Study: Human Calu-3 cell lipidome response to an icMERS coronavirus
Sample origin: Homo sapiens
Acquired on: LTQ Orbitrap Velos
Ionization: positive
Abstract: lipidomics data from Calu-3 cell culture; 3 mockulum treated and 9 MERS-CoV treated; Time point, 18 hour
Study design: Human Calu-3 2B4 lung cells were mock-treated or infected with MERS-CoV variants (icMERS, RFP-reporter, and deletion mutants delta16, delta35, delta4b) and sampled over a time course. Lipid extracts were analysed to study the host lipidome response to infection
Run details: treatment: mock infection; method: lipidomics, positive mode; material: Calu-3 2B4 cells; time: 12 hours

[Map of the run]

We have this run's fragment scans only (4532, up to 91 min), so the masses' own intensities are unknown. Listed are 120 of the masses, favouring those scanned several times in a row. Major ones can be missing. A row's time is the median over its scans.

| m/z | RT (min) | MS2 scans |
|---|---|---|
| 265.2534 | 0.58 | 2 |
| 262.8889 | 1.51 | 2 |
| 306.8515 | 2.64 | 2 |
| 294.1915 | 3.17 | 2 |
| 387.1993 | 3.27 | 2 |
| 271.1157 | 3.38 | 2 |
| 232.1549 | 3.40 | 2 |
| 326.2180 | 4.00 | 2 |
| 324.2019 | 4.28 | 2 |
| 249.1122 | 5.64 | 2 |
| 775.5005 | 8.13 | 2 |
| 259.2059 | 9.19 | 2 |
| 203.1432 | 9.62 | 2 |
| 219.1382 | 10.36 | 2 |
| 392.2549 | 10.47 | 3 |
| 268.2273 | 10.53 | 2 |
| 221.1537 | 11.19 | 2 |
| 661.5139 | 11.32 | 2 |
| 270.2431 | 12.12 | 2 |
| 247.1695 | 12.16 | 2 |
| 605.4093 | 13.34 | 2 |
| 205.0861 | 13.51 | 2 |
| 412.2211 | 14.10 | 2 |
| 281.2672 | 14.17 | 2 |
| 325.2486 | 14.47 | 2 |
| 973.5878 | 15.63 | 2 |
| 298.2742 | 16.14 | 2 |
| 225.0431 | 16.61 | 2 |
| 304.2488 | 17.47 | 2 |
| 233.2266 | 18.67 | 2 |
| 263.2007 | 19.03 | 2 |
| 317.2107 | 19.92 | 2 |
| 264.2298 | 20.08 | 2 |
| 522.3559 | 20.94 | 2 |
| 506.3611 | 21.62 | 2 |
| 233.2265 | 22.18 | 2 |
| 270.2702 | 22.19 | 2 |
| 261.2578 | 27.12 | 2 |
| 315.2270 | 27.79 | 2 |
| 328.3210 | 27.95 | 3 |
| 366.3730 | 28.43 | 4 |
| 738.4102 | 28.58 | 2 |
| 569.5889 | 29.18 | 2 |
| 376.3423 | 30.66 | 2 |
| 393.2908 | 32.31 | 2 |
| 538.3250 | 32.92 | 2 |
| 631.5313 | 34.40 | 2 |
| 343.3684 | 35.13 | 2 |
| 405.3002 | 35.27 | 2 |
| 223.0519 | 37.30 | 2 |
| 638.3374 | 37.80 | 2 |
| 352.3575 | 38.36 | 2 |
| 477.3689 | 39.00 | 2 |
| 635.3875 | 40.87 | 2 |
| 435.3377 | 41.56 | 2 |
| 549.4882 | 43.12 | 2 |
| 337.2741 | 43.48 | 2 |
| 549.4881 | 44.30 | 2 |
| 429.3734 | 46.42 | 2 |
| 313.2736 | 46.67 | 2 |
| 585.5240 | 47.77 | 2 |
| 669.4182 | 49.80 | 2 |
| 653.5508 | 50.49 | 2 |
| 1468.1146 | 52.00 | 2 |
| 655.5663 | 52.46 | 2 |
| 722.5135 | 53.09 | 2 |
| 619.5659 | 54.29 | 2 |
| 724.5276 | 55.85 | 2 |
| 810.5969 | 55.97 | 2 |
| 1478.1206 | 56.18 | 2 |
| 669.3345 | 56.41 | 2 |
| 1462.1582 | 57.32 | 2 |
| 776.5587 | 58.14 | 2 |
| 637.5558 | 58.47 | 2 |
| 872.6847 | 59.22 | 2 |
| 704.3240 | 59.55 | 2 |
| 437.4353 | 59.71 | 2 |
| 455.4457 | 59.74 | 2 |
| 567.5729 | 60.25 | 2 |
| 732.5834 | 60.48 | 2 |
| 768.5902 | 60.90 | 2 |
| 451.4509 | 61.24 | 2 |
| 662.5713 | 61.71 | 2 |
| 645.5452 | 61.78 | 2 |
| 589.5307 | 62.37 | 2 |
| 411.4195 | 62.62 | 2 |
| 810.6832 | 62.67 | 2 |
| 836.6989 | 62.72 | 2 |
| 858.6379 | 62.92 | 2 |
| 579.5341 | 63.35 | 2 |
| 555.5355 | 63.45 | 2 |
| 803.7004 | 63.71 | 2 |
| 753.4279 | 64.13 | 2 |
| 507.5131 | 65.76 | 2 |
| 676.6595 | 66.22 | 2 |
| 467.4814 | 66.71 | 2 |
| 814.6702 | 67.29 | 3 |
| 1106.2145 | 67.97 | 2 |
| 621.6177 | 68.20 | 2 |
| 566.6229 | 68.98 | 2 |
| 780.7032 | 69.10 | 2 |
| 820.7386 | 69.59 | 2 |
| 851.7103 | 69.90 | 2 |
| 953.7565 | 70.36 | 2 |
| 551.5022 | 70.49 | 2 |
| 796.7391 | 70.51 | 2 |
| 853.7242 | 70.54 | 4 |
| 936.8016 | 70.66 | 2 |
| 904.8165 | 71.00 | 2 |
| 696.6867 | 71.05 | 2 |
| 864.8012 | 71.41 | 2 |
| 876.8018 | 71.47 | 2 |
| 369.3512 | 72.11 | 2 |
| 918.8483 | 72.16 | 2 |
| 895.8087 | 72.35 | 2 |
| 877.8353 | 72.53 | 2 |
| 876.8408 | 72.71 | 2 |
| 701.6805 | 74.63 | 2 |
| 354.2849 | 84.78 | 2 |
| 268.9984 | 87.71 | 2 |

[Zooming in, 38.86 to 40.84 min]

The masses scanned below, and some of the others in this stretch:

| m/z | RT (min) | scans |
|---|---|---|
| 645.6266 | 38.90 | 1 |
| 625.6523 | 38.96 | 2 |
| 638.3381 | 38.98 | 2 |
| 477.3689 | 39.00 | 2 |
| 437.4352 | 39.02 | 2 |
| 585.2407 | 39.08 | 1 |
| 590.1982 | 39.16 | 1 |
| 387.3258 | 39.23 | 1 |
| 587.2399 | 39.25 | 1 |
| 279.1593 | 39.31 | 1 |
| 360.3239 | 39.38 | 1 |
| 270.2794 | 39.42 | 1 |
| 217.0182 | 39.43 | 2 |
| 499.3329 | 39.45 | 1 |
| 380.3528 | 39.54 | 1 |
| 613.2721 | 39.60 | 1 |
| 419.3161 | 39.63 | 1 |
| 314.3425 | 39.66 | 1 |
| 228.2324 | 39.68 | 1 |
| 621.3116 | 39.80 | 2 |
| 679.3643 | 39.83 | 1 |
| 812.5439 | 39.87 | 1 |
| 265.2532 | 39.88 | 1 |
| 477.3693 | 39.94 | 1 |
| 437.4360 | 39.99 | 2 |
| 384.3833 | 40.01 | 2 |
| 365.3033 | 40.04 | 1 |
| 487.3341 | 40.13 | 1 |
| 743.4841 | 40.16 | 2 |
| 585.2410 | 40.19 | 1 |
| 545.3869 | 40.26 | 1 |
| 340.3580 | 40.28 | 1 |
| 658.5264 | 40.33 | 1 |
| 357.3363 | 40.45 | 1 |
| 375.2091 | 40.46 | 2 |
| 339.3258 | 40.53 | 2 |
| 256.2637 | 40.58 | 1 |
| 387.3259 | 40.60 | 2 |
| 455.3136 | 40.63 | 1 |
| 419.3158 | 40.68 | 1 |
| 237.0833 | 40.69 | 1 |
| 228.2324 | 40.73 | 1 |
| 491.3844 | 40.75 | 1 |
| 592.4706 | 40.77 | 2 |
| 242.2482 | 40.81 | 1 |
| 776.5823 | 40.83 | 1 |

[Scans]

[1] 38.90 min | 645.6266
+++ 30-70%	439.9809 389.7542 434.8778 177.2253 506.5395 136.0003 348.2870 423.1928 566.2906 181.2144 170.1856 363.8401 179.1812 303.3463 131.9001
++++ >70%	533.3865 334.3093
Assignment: Best ion formula, uncertain: C40H82N2NaO2+. Another ion of the same compound would help confirm this.

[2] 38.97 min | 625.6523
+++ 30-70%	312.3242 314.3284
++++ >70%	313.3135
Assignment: Best ion formula, uncertain: C40H83N2O2+. What was isolated is the M+2 isotope of that ion.

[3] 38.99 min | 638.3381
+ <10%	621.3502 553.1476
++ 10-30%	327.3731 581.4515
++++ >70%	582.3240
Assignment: Best ion formula, uncertain: C33H54NO7P2+. Another ion of the same compound would help confirm this. Estimated probability 0.78.
Fragment ions:
- m/z 582.3240 C31H52O6P2+•

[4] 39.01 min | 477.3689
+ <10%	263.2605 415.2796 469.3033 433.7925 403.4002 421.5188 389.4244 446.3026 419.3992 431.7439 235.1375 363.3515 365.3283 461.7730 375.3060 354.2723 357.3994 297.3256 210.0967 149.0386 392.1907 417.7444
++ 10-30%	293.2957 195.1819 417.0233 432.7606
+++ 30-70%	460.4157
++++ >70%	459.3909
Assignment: Best ion formula, uncertain: C28H49N2O4+. This scan alone may not settle the call. Some main peaks are unassigned, so the spectrum may be mixed.

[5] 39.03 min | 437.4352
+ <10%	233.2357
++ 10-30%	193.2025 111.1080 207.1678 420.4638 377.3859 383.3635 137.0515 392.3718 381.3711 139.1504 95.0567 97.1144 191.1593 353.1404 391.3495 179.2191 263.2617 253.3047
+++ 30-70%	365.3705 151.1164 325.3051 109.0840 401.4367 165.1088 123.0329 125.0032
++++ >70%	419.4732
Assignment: Ion formula C29H57O2+; adduct and structure open. This scan alone may not settle the call. Some main peaks are unassigned, so the spectrum may be mixed.

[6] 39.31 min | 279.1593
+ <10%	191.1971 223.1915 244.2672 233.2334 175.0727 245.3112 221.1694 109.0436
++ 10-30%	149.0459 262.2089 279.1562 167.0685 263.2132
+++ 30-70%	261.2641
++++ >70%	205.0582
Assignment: Ion formula C16H23O4+; adduct and structure open. This scan alone may not settle the call. Some main peaks are unassigned, so the spectrum may be mixed.

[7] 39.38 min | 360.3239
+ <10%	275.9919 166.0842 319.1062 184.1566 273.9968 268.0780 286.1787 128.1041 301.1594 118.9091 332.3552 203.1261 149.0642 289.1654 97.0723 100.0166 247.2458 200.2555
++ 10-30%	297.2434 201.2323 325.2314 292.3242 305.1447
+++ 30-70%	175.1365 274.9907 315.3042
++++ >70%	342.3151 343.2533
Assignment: Ion formula C22H43NNaO+; adduct and structure open. Another ion of the same compound would help confirm this.

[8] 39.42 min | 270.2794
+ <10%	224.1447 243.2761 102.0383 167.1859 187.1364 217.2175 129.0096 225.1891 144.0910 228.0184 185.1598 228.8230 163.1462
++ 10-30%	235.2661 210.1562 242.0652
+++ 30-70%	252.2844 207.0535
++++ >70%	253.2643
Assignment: Best ion formula, uncertain: C17H36NO+.

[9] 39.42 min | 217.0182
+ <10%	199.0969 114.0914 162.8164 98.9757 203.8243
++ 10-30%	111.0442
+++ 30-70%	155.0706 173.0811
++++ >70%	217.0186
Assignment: By mass alone: 111.0442 C6H7O2+. Formula: undetermined. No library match.

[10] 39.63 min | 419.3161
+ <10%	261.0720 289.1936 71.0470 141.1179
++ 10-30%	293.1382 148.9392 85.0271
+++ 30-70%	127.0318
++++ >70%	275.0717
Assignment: Best ion formula, uncertain: C26H43O4+. This scan alone may not settle the call. Some main peaks are unassigned, so the spectrum may be mixed.

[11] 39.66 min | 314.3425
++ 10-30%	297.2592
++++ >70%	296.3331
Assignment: Best ion formula, uncertain: C20H44NO+.

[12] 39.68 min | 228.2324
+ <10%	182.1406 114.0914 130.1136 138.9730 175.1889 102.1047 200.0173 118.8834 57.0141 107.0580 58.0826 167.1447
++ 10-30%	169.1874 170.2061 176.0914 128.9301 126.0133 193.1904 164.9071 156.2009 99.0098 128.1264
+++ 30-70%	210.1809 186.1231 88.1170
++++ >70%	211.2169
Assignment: Best ion formula, uncertain: C14H30NO+. This scan alone may not settle the call. Some main peaks are unassigned, so the spectrum may be mixed.

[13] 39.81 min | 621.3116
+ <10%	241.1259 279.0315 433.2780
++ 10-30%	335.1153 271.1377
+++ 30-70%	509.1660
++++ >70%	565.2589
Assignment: Ion formula C33H51O7P2+; adduct and structure open. This scan alone may not settle the call.

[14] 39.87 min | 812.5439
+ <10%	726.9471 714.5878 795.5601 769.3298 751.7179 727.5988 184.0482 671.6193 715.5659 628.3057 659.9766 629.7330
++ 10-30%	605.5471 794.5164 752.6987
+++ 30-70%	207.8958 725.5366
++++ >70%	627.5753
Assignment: Best ion formula, uncertain: C44H79NO10P+. This scan alone may not settle the call.

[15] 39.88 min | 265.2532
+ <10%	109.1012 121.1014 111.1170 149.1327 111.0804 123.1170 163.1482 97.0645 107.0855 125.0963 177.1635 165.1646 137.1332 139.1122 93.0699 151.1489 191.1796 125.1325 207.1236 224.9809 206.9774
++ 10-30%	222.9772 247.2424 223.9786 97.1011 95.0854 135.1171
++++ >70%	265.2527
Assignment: Ion formula C18H33O+; adduct and structure open. Estimated probability 1.00. Class: Fatty Acyls.
Fragment ions:
- m/z 93.0699 C7H9+ (loss of C11H24O)
- m/z 95.0854 C7H11+ (loss of C11H22O)
- m/z 97.0645 C6H9O+ (loss of C12H24)
- m/z 97.1011 C7H13+ (loss of C11H20O)
- m/z 107.0855 C8H11+ (loss of C10H22O)
- m/z 109.1012 C8H13+ (loss of C10H20O)
- m/z 111.0804 C7H11O+ (loss of C11H22)
- m/z 111.1170 C8H15+ (loss of C10H18O)
- m/z 121.1014 C9H13+ (loss of C9H20O)
- m/z 123.1170 C9H15+ (loss of C9H18O)
- m/z 125.0963 C8H13O+ (loss of C10H20)
- m/z 125.1325 C9H17+ (loss of C9H16O)
- m/z 135.1171 C10H15+ (loss of C8H18O)
- m/z 137.1332 C10H17+ (loss of C8H16O)
- m/z 139.1122 C9H15O+ (loss of C9H18)
- m/z 149.1327 C11H17+ (loss of C7H16O)
- m/z 151.1489 C11H19+ (loss of C7H14O)
- m/z 163.1482 C12H19+ (loss of C6H14O)
- m/z 165.1646 C12H21+ (loss of C6H12O)
- m/z 177.1635 C13H21+ (loss of C5H12O)
- m/z 191.1796 C14H23+ (loss of C4H10O)
- m/z 247.2424 C18H31+ (loss of H2O)
- m/z 265.2527 C18H33O+ precursor

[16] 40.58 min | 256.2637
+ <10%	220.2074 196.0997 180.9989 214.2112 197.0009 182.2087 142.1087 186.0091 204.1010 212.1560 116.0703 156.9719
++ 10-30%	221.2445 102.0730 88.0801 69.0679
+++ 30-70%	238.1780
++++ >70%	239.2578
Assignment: Best ion formula, uncertain: C16H34NO+.

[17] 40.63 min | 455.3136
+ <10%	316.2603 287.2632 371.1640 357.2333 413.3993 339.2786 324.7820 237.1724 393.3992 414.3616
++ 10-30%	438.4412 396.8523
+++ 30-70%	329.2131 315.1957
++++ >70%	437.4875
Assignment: Best ion formula, uncertain: C27H44NaO4+. This scan alone may not settle the call.

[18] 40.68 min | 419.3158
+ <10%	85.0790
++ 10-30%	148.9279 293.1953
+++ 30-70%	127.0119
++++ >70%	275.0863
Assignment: Ion formula C26H43O4+; adduct and structure open. This scan alone may not settle the call. Some main peaks are unassigned, so the spectrum may be mixed.

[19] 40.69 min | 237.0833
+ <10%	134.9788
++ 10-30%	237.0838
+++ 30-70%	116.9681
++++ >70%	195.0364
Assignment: Likely inorganic or metal-containing ion. Estimated probability 0.93.

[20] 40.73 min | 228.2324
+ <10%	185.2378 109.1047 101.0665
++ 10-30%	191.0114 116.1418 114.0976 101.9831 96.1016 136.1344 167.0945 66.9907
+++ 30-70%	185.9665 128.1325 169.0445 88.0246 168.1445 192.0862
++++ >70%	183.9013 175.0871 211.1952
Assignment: Best ion formula, uncertain: C14H30NO+. This scan alone may not settle the call.

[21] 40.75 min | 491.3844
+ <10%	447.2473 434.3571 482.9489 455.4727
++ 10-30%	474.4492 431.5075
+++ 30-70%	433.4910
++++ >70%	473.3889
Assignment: Best ion formula, uncertain: C29H51N2O4+. This scan alone may not settle the call.

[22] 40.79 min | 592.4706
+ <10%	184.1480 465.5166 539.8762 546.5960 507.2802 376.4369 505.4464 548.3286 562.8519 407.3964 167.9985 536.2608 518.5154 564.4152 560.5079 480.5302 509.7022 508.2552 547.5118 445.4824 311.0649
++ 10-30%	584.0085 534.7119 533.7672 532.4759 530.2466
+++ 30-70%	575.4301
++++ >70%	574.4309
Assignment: Ion formula C32H67NO6P+; adduct and structure open. This scan alone may not settle the call.

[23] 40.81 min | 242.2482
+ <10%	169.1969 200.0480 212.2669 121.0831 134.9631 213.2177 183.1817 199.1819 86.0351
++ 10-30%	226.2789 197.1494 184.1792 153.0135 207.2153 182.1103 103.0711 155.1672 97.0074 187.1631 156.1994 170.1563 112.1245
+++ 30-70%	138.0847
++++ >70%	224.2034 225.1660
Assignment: Best ion formula, uncertain: C15H32NO+. This scan alone may not settle the call. Some main peaks are unassigned, so the spectrum may be mixed.

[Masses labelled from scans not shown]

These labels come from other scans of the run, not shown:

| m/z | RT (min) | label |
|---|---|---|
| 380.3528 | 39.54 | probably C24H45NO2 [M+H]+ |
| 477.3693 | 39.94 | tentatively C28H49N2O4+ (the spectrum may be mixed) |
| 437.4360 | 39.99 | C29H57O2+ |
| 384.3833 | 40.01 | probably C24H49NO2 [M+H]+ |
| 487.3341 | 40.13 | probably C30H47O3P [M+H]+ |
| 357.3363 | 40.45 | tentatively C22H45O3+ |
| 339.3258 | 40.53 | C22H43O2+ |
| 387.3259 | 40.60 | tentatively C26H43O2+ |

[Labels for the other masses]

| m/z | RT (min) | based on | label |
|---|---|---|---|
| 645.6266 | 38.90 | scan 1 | tentatively C40H82N2NaO2+ |
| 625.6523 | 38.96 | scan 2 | perhaps an isotope peak of C40H83N2O2+ |
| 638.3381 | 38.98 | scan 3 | tentatively C33H54NO7P2+ |
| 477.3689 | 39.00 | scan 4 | tentatively C28H49N2O4+ (the spectrum may be mixed) |
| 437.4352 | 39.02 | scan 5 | probably C29H57O2+ (the spectrum may be mixed) |
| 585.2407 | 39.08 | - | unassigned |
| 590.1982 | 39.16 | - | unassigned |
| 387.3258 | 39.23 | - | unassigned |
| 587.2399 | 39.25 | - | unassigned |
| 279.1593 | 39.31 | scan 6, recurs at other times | probably C16H23O4+ (the spectrum may be mixed) (perhaps background, or a peak's tail) |
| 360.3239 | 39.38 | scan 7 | probably C22H43NNaO+ |
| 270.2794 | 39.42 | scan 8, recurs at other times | tentatively C17H36NO+ (perhaps background, or a peak's tail) |
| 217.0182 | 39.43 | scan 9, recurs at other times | unassigned (perhaps background, or a peak's tail) |
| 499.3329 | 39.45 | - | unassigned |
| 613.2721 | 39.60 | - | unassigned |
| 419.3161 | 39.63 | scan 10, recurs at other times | tentatively C26H43O4+ (the spectrum may be mixed) (perhaps background, or a peak's tail) |
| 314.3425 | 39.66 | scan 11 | tentatively C20H44NO+ |
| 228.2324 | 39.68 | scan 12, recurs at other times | tentatively C14H30NO+ (the spectrum may be mixed) (perhaps background, or a peak's tail) |
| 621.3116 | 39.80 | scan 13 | probably C33H51O7P2+ |
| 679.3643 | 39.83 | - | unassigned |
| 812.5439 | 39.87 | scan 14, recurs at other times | tentatively C44H79NO10P+ (perhaps background, or a peak's tail) |
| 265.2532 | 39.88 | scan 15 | C18H33O+ |
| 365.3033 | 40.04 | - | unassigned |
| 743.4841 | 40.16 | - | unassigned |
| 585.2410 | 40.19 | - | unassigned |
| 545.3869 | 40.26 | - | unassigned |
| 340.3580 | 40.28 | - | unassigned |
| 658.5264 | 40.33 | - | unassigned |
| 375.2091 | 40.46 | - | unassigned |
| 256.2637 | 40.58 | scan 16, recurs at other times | tentatively C16H34NO+ (perhaps background, or a peak's tail) |
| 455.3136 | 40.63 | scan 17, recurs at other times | tentatively C27H44NaO4+ (perhaps background, or a peak's tail) |
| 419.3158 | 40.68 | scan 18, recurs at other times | probably C26H43O4+ (the spectrum may be mixed) (perhaps background, or a peak's tail) |
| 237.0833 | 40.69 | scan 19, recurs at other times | probably an inorganic or metal-containing ion (perhaps background, or a peak's tail) |
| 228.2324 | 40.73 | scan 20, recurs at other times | tentatively C14H30NO+ (perhaps background, or a peak's tail) |
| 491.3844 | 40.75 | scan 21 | tentatively C29H51N2O4+ |
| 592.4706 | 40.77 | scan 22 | probably C32H67NO6P+ |
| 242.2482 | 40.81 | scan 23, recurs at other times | tentatively C15H32NO+ (the spectrum may be mixed) (perhaps background, or a peak's tail) |
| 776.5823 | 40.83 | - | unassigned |